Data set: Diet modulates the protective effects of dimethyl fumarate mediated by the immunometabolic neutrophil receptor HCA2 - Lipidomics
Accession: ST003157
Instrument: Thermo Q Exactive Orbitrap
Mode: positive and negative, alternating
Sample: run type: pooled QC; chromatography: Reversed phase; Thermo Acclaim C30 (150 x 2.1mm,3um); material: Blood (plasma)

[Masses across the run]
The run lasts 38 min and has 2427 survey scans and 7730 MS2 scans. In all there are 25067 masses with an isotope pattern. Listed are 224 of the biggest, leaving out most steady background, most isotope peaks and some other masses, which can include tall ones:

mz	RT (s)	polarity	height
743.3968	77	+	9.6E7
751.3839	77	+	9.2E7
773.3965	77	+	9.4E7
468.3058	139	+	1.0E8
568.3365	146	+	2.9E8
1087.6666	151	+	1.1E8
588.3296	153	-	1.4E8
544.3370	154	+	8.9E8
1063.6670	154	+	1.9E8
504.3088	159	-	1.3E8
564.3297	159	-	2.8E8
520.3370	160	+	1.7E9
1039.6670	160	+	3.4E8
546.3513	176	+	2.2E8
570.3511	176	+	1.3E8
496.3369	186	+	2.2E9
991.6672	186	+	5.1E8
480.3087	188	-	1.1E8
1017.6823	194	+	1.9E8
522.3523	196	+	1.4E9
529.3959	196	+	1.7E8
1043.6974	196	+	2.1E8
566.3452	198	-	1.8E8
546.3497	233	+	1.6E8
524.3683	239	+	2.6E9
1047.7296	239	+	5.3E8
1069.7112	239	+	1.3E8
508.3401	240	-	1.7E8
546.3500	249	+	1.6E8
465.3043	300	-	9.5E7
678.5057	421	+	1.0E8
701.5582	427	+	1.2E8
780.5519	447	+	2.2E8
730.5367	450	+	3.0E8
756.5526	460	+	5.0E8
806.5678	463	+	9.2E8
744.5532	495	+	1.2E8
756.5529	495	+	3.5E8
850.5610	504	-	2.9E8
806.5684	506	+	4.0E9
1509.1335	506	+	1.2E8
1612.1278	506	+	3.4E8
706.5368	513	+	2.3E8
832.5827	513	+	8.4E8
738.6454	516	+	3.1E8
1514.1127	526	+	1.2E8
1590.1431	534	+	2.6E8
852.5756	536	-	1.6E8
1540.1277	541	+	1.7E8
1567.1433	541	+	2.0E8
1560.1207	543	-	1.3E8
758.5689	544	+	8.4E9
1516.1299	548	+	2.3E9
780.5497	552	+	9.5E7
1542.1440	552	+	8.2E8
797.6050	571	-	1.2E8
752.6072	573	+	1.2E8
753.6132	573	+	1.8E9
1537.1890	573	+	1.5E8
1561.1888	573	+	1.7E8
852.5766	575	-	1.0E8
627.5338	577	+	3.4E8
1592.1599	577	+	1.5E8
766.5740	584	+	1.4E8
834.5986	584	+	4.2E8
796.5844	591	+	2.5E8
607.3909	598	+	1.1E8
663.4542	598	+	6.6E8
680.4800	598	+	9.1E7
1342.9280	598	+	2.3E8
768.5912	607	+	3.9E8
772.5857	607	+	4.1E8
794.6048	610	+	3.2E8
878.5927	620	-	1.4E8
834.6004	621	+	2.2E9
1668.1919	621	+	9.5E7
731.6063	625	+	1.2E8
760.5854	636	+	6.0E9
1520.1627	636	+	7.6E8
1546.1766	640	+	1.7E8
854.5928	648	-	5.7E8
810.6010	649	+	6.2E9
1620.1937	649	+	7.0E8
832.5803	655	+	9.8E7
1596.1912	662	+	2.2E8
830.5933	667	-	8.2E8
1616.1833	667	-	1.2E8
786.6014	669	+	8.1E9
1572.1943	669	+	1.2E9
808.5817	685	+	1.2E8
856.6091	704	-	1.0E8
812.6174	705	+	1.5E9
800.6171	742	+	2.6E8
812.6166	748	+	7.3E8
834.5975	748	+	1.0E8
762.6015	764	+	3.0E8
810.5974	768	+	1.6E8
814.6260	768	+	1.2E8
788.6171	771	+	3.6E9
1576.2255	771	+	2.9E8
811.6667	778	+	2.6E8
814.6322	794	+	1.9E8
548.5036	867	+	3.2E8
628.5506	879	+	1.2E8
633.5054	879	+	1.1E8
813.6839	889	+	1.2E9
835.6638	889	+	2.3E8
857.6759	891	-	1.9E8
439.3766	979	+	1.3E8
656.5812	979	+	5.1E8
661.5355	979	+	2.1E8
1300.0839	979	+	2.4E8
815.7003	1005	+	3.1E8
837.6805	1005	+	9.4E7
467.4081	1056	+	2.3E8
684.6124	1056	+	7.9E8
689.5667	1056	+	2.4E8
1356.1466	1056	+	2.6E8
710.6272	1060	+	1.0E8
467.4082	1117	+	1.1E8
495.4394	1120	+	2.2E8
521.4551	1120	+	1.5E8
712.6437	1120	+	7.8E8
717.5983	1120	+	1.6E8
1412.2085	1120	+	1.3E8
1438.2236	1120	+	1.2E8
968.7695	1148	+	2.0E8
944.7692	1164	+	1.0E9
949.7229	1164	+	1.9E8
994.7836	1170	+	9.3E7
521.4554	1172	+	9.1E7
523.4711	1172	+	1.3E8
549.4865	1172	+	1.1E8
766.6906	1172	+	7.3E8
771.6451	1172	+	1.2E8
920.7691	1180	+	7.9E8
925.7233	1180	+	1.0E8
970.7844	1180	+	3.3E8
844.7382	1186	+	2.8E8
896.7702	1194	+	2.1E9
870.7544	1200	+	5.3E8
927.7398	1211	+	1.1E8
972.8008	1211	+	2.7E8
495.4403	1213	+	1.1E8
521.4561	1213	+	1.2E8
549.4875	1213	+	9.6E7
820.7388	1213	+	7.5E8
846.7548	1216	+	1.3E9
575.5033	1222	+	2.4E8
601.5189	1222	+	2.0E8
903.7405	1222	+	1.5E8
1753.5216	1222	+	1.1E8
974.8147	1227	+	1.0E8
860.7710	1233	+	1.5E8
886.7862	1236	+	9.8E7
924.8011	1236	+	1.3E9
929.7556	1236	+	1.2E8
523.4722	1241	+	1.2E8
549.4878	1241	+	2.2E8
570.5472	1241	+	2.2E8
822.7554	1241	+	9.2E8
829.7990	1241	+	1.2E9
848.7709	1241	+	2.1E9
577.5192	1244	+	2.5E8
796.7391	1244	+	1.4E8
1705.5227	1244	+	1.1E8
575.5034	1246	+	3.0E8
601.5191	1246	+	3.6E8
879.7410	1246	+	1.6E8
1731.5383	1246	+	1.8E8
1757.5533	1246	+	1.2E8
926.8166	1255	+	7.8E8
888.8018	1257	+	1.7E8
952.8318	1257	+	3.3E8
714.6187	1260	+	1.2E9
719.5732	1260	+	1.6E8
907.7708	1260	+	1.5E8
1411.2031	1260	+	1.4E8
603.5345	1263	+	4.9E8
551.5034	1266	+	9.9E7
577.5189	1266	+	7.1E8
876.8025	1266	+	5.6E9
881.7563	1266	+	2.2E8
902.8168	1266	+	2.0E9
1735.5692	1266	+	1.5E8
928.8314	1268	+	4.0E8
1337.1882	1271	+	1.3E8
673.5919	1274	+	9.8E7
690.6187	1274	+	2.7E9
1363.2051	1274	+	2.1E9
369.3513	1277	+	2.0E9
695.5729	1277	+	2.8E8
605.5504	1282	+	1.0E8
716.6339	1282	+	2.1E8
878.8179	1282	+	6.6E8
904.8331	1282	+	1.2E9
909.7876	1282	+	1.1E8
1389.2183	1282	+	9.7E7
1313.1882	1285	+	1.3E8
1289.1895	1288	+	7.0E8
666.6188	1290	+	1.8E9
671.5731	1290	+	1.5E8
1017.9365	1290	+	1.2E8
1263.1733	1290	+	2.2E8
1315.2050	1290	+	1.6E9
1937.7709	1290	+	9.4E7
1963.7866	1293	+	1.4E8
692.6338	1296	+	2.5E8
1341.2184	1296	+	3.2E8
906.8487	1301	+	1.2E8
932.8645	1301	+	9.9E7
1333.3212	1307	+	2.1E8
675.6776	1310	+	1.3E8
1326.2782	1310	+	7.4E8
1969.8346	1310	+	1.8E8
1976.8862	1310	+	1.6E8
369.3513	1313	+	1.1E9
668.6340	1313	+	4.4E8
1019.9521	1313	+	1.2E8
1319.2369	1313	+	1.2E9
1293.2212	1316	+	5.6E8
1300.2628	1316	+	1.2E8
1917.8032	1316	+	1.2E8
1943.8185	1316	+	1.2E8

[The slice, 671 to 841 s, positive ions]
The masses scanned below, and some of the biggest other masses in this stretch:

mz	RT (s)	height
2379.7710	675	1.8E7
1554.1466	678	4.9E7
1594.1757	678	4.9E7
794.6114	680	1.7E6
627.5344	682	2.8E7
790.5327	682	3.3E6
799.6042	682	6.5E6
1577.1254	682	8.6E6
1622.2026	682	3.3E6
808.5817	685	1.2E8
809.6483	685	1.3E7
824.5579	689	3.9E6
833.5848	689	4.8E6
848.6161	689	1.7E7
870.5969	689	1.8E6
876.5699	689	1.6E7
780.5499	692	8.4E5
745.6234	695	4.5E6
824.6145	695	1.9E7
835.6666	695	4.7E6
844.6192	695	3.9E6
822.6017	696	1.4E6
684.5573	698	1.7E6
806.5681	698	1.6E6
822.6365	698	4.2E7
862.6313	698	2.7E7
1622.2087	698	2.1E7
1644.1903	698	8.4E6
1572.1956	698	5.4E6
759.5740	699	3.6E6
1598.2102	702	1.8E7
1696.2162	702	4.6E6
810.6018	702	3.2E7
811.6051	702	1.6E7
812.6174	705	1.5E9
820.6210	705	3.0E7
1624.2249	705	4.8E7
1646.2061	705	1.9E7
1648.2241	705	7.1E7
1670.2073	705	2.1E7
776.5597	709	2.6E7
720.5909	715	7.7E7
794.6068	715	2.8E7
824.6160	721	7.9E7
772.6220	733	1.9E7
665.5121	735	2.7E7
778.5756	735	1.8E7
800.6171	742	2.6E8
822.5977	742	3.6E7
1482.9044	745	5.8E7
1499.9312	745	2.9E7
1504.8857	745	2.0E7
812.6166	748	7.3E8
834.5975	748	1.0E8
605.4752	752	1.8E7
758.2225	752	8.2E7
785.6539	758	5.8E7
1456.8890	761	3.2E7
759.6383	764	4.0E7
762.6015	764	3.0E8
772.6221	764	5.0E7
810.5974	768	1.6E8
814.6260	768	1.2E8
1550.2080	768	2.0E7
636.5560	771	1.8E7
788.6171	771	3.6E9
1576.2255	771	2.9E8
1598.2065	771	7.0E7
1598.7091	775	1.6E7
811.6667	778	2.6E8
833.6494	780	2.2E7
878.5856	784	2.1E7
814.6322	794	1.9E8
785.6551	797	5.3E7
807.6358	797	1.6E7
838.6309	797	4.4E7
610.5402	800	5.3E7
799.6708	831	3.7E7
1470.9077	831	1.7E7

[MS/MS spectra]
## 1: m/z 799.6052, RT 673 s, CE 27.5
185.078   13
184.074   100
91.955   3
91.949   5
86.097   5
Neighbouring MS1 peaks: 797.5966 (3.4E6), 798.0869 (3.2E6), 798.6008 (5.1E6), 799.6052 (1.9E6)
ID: Ion formula probably C45H85NO8P+.

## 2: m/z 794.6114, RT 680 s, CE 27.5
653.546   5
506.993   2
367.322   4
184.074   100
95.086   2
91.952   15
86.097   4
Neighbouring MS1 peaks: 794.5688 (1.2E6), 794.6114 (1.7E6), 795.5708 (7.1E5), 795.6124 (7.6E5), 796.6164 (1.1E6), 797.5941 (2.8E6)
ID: Likely formula C46H84NO7P ([M+H]+, ion C46H85NO7P+). Estimated probability 0.70.
Peak assignments: 184.074: C5H15NO4P+; 86.097: C5H12N+

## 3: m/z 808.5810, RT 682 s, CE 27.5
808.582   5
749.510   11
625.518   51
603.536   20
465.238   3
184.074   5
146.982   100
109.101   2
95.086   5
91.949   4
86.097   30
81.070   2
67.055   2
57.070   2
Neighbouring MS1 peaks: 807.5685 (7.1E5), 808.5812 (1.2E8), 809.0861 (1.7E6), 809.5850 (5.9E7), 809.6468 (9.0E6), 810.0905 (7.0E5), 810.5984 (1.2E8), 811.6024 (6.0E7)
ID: Likely formula C44H84NO8P ([M+Na]+, ion C44H84NNaO8P+). Estimated probability 0.72.
Peak assignments: 808.582: precursor; 749.510: C41H75NaO8P+ loss of C3H9N; 146.982: C2H5NaO4P+; 95.086: C7H11+; 86.097: C5H12N+

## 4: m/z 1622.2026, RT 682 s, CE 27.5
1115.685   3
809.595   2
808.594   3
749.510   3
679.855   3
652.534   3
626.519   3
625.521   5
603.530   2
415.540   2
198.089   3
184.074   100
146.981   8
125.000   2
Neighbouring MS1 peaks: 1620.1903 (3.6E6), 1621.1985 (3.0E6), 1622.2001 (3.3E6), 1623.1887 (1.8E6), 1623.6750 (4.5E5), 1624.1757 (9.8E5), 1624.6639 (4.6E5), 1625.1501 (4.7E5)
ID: Ion formula probably C90H172N2NaO16P2+.

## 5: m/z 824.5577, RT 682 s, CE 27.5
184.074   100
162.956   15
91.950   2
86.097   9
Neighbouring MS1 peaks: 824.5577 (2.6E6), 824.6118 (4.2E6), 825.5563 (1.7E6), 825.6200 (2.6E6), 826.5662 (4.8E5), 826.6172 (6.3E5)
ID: Elutes with scan 3, and together they fit one molecule, C44H84NO8P, as [M+Na]+ there and [M+K]+ here. Likely the lipid PC 36:2 (C44H84NO8P, [M+K]+). This ion alone may not settle the call. Estimated probability 0.85. The spectrum may be mixed.
Peak assignments: 162.956: C2H5KO4P+; 86.097: C5H12N+

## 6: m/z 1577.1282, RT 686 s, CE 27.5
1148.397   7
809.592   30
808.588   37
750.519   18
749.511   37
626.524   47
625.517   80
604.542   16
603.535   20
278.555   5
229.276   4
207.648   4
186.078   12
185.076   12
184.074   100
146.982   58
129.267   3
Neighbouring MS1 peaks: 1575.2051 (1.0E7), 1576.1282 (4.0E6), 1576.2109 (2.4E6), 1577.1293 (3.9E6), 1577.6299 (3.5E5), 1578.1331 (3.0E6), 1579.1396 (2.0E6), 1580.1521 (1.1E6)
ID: Ion formula probably C88H160N3O16P2+. This ion alone may not settle the call. Much of the strong signal is not assigned to this ion.

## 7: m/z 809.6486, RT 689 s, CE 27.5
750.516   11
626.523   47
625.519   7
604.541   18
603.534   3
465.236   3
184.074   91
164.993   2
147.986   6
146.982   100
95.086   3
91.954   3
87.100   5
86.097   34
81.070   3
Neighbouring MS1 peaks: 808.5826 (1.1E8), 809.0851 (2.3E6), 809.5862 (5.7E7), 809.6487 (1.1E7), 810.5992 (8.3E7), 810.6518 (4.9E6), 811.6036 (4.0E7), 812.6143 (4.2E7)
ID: Ion formula probably C47H90N2O6P+. This ion alone may not settle the call. The spectrum may be mixed.

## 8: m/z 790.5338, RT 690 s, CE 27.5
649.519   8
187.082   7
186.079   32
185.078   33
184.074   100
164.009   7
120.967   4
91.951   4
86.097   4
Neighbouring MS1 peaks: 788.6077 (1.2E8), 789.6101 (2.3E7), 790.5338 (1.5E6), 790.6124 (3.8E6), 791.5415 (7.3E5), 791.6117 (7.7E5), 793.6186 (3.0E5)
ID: Ion formula probably C43H78NNaO8P+. Estimated probability 0.77. The spectrum may be mixed.
Peak assignments: 164.009: C2H8NNaO4P+; 86.097: C5H12N+

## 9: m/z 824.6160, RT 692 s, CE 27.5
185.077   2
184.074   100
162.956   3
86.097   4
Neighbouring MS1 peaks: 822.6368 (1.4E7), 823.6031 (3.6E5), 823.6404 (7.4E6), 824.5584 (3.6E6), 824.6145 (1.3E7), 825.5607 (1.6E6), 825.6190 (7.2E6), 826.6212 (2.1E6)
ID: Ion formula C47H87NO8P+; adduct and structure open. A better scan would help confirm this. Estimated probability 0.97.
Peak assignments: 184.074: C5H15NO4P+; 86.097: C5H12N+

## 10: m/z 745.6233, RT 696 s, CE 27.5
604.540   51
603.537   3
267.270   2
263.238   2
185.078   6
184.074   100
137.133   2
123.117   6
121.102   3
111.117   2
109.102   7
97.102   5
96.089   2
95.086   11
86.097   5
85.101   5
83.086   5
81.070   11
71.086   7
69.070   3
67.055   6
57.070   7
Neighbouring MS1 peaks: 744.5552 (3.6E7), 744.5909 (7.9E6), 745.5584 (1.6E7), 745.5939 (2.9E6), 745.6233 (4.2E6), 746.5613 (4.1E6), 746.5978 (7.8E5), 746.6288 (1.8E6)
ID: Likely formula C42H85N2O6P ([M+H]+, ion C42H86N2O6P+). Estimated probability 0.79. The spectrum may be mixed.
Peak assignments: 184.074: C5H15NO4P+; 123.117: C9H15+; 109.102: C8H13+; 97.102: C7H13+; 95.086: C7H11+; 86.097: C5H12N+; 85.101: C6H13+; 83.086: C6H11+; 81.070: C6H9+; 71.086: C5H11+; 67.055: C5H7+; 57.070: C4H9+

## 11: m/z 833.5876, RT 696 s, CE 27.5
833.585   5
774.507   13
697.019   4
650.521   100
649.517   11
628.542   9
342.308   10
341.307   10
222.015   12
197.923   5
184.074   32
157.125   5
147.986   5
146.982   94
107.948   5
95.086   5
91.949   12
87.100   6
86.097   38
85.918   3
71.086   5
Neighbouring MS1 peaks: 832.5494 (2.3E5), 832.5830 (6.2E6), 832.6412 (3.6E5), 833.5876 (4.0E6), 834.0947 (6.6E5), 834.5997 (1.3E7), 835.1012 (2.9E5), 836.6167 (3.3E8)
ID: Likely the lipid PC 38:4 (C46H84NO8P, [M+Na]+). What was isolated is the M+1 isotope of that ion. Estimated probability 0.75.

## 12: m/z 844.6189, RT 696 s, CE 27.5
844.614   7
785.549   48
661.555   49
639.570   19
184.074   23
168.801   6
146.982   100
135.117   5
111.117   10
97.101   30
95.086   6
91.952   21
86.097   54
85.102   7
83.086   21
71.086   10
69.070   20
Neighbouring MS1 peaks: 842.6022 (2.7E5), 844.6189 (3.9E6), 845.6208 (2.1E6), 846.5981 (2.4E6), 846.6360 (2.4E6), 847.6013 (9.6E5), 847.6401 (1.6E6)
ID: Likely formula C48H88NO7P ([M+Na]+, ion C48H88NNaO7P+). Estimated probability 0.83.
Peak assignments: 844.614: precursor; 785.549: C45H79NaO7P+ loss of C3H9N; 146.982: C2H5NaO4P+; 135.117: C10H15+; 111.117: C8H15+; 97.101: C7H13+; 95.086: C7H11+; 86.097: C5H12N+; 85.102: C6H13+; 83.086: C6H11+; 71.086: C5H11+; 69.070: C5H9+

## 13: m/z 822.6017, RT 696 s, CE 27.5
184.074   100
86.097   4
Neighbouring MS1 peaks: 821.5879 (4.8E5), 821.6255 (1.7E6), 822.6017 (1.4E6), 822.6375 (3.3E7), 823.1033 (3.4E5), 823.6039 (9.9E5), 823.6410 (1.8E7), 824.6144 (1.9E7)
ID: Likely formula C47H84NO8P ([M+H]+, ion C47H85NO8P+). Estimated probability 0.90. The spectrum may be mixed.
Peak assignments: 184.074: C5H15NO4P+

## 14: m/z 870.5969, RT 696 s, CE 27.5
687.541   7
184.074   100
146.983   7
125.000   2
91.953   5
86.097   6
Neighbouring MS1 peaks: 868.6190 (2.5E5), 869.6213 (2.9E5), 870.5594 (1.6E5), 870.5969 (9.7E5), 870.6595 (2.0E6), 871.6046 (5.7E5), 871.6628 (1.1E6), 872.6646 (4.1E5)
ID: Ion formula probably C51H85NO8P+. The spectrum may be mixed.
Peak assignments: 687.541: C46H71O4+; 184.074: C5H15NO4P+; 86.097: C5H12N+

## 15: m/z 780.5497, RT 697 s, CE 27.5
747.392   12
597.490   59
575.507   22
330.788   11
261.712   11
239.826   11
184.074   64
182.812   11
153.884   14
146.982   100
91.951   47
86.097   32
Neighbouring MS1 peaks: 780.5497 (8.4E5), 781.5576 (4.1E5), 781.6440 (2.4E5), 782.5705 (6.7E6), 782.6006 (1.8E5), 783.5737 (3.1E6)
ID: Ion formula probably C44H79NO8P+. A better scan would help confirm this. Much of the strong signal is not assigned to this ion.

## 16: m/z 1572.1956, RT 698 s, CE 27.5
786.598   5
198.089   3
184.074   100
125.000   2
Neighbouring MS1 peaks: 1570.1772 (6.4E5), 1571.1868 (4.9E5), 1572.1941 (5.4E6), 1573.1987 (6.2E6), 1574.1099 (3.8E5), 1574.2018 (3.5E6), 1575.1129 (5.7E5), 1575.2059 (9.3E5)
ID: Likely the lipid PC 36:2 (C44H84NO8P, [2M+H]+). This ion alone may not settle the call. Estimated probability 0.86.
Peak assignments: 184.074: C5H15NO4P+

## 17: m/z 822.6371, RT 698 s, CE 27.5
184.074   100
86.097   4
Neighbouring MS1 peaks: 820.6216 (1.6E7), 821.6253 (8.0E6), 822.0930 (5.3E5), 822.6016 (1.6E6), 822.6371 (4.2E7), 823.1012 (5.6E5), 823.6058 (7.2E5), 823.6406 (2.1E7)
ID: Comes out with scan 12, and the two masses fit one molecule, C48H88NO7P, as [M+Na]+ there and [M+H]+ here. ether phosphatidylcholine; PC O-40:5; C48H88NO7P; [M+H]+.
Peak assignments: 184.074: C5H15NO4P+; 86.097: C5H12N+

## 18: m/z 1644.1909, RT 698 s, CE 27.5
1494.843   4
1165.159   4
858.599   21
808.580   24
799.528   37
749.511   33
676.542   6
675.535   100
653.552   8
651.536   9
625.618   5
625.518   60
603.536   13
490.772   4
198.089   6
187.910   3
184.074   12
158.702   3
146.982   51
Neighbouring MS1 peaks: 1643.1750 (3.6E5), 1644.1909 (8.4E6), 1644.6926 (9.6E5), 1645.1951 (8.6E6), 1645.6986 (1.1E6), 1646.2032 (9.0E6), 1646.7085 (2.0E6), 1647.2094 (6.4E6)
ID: Ion formula probably C94H169N2O16P2+. This ion alone may not settle the call. Much of the strong signal is not assigned to this ion.

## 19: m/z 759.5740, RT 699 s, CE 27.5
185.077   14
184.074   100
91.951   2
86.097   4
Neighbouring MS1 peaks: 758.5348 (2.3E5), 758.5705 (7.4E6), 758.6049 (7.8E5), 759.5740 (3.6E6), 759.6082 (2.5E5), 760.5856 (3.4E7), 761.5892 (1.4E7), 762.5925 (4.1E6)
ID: [M+H]+ of PC 34:2, C42H80NO8P. What was isolated is the M+1 isotope of that ion. Estimated probability 0.92.

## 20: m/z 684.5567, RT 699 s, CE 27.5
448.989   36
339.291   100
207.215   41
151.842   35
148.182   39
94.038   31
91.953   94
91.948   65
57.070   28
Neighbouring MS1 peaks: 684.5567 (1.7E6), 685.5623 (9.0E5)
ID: Ion formula probably C43H74NO5+. Much of the strong signal is not assigned to this ion.

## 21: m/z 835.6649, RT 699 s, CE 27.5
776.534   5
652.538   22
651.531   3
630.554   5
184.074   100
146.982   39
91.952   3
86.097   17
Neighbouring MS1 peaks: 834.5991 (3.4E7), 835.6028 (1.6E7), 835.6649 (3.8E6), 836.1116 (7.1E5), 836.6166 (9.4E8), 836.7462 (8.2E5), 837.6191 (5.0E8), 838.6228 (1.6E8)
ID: Likely the lipid SM 44:5;O2 (C49H91N2O6P, [M+H]+). Estimated probability 0.71. The spectrum may be mixed.
Peak assignments: 184.074: C5H15NO4P+; 86.097: C5H12N+

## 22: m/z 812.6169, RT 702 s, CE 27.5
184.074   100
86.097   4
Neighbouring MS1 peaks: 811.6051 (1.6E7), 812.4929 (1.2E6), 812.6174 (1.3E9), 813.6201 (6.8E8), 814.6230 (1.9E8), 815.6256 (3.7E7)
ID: Likely formula C46H86NO8P ([M+H]+, ion C46H87NO8P+). A better scan would help confirm this. Estimated probability 0.89.
Peak assignments: 184.074: C5H15NO4P+; 86.097: C5H12N+

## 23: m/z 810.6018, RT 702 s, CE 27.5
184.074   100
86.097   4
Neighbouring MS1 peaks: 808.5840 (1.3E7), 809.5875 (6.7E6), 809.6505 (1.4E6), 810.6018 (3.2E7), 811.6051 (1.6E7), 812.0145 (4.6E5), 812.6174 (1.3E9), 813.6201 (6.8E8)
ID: Likely formula C46H84NO8P ([M+H]+, ion C46H85NO8P+). Estimated probability 0.85.
Peak assignments: 184.074: C5H15NO4P+; 86.097: C5H12N+

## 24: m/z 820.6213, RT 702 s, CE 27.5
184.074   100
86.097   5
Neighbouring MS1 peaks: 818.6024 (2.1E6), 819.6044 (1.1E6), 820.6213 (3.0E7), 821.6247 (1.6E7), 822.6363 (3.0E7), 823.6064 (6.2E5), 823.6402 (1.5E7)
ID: Likely formula C48H86NO7P ([M+H]+, ion C48H87NO7P+). Estimated probability 0.85.
Peak assignments: 184.074: C5H15NO4P+; 86.097: C5H12N+

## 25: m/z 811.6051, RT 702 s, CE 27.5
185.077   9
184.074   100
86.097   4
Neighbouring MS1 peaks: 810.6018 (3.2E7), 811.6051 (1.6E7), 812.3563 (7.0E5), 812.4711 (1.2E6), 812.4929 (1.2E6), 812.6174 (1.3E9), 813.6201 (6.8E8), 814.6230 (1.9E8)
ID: Likely the lipid PC 38:4 (C46H84NO8P, [M+H]+). What was isolated is the M+1 isotope of that ion. Estimated probability 0.86.

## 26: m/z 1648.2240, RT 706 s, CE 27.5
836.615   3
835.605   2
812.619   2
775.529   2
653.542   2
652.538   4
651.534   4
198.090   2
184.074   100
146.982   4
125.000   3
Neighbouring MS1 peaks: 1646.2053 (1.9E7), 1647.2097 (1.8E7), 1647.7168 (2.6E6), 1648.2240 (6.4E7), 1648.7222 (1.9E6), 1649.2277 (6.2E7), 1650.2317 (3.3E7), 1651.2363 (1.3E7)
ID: Ion formula probably C94H173N2O16P2+.
Peak assignments: 184.074: C5H15NO4P+

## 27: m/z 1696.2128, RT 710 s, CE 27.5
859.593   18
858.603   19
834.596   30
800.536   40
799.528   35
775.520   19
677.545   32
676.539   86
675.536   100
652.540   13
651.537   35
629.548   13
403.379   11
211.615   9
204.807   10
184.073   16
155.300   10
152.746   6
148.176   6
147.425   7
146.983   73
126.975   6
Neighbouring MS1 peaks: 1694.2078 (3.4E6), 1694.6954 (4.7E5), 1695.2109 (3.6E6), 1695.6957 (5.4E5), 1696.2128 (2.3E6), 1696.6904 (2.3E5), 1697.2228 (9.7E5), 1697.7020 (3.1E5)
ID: Ion formula probably C98H173N2O16P2+. This ion alone may not settle the call. Much of the strong signal is not assigned to this ion.

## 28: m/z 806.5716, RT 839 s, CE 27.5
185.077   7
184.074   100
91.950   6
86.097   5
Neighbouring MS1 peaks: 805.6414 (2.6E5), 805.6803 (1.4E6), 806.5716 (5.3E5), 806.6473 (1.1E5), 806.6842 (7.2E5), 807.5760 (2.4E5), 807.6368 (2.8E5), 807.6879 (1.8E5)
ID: [M+H]+ of PC 38:6, C46H80NO8P. Estimated probability 0.95.
Peak assignments: 184.074: C5H15NO4P+; 86.097: C5H12N+

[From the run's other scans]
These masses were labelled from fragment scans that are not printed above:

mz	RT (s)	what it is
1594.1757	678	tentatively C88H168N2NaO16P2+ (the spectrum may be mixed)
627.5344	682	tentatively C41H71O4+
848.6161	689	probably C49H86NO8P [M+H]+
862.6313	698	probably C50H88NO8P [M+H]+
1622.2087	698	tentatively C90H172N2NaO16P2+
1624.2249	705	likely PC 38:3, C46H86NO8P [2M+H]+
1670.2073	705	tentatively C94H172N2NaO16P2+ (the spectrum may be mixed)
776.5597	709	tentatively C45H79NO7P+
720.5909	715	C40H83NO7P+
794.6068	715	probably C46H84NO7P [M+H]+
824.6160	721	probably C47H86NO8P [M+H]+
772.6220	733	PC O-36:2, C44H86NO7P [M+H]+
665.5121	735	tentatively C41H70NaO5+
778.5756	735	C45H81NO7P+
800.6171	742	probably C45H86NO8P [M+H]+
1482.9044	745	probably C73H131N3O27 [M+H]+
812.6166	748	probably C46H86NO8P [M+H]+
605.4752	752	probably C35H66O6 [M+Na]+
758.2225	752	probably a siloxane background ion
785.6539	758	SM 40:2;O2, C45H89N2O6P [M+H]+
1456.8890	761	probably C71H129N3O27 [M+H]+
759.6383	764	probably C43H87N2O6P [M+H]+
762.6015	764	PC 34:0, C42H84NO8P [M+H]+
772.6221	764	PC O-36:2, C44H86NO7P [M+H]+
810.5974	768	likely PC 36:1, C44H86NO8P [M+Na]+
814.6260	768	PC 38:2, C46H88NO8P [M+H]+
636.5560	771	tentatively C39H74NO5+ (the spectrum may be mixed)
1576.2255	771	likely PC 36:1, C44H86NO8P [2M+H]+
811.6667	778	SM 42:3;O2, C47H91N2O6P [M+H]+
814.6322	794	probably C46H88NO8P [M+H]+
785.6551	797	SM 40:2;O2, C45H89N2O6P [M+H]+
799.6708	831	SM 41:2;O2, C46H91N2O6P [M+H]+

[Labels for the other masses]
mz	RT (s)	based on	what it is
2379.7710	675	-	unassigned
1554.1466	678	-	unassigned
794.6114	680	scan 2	probably C46H84NO7P [M+H]+
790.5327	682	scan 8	tentatively C43H78NNaO8P+ (the spectrum may be mixed)
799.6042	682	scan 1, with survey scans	probably an isotope peak of 798.5996
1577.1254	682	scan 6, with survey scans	probably an isotope peak of 1576.1259, and not the ion that its scan alone suggests
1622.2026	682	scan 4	tentatively C90H172N2NaO16P2+
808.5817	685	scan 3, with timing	probably [M+Na]+ of the molecule that gives 824.5579 (likely PC 36:2)
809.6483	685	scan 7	tentatively C47H90N2O6P+ (the spectrum may be mixed)
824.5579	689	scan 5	likely PC 36:2, C44H84NO8P [M+K]+ (the spectrum may be mixed)
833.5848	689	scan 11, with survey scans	probably an isotope peak of 832.5815
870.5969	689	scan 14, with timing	tentatively C51H85NO8P+ (the spectrum may be mixed), though it may just be [M+Na]+ of the molecule that gives 848.6161 (C49H86NO8P)
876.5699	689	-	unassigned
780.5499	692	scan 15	tentatively C44H79NO8P+ (the spectrum may be mixed)
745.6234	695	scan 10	probably C42H85N2O6P [M+H]+ (the spectrum may be mixed)
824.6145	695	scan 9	probably C47H87NO8P+
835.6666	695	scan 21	likely SM 44:5;O2, C49H91N2O6P [M+H]+ (the spectrum may be mixed)
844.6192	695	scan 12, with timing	probably [M+Na]+ of the molecule that gives 822.6365 (PC O-40:5)
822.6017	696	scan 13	probably C47H84NO8P [M+H]+ (the spectrum may be mixed)
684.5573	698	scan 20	tentatively C43H74NO5+ (the spectrum may be mixed)
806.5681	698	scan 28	PC 38:6, C46H80NO8P [M+H]+
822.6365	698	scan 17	PC O-40:5, C48H88NO7P [M+H]+
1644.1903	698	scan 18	tentatively C94H169N2O16P2+ (the spectrum may be mixed)
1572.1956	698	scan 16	likely PC 36:2, C44H84NO8P [2M+H]+
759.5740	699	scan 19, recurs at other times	perhaps an isotope peak of C42H81NO8P+ (perhaps background, or a peak's tail)
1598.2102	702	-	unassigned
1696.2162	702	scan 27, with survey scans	probably an isotope peak of 1694.2072, and not the ion that its scan alone suggests
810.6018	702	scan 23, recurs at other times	probably C46H84NO8P [M+H]+ (perhaps background, or a peak's tail)
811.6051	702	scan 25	perhaps an isotope peak of C46H85NO8P+
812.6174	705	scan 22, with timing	probably [M+H]+ of the molecule that gives 1624.2249 (likely PC 38:3)
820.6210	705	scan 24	probably C48H86NO7P [M+H]+
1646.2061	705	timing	probably [2M+Na]+ of the molecule that gives 1624.2249 (likely PC 38:3)
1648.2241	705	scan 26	tentatively C94H173N2O16P2+
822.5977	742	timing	probably [M+Na]+ of the molecule that gives 800.6171 (C45H86NO8P)
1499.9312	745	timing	probably [M+NH4]+ of the molecule that gives 1482.9044 (C73H131N3O27)
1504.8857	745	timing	probably [M+Na]+ of the molecule that gives 1482.9044 (C73H131N3O27)
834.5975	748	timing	probably [M+Na]+ of the molecule that gives 812.6166 (C46H86NO8P)
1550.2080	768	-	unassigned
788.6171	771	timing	probably [M+H]+ of the molecule that gives 810.5974 (likely PC 36:1)
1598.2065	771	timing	probably [2M+Na]+ of the molecule that gives 810.5974 (likely PC 36:1)
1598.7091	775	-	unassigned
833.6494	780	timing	probably [M+Na]+ of the molecule that gives 811.6667 (SM 42:3;O2)
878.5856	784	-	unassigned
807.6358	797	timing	probably [M+Na]+ of the molecule that gives 785.6551 (SM 40:2;O2)
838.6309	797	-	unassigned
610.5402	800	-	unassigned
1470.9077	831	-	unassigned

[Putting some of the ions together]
- At 689 s, 2 masses probably come from one molecule, likely PC 36:2 (C44H84NO8P): 824.5579 [M+K]+ and 808.5817 [M+Na]+.
- At 698 s, 2 masses probably come from one molecule, PC O-40:5 (C48H88NO7P): 822.6365 [M+H]+ and 844.6192 [M+Na]+.
- At 705 s, 3 masses probably come from one molecule, likely PC 38:3 (C46H86NO8P): 1624.2249 [2M+H]+, 812.6174 [M+H]+ and 1646.2061 [2M+Na]+.
- At 742 s, 2 masses probably come from one molecule, C45H86NO8P: 800.6171 [M+H]+ and 822.5977 [M+Na]+.
- At 745 s, 3 masses probably come from one molecule, C73H131N3O27: 1482.9044 [M+H]+, 1504.8857 [M+Na]+ and 1499.9312 [M+NH4]+.
- At 748 s, 2 masses probably come from one molecule, C46H86NO8P: 812.6166 [M+H]+ and 834.5975 [M+Na]+.
- At 768 s, 3 masses probably come from one molecule, likely PC 36:1 (C44H86NO8P): 810.5974 [M+Na]+, 788.6171 [M+H]+ and 1598.2065 [2M+Na]+.
- At 778 s, 2 masses probably come from one molecule, SM 42:3;O2 (C47H91N2O6P): 811.6667 [M+H]+ and 833.6494 [M+Na]+.
- At 797 s, 2 masses probably come from one molecule, SM 40:2;O2 (C45H89N2O6P): 785.6551 [M+H]+ and 807.6358 [M+Na]+.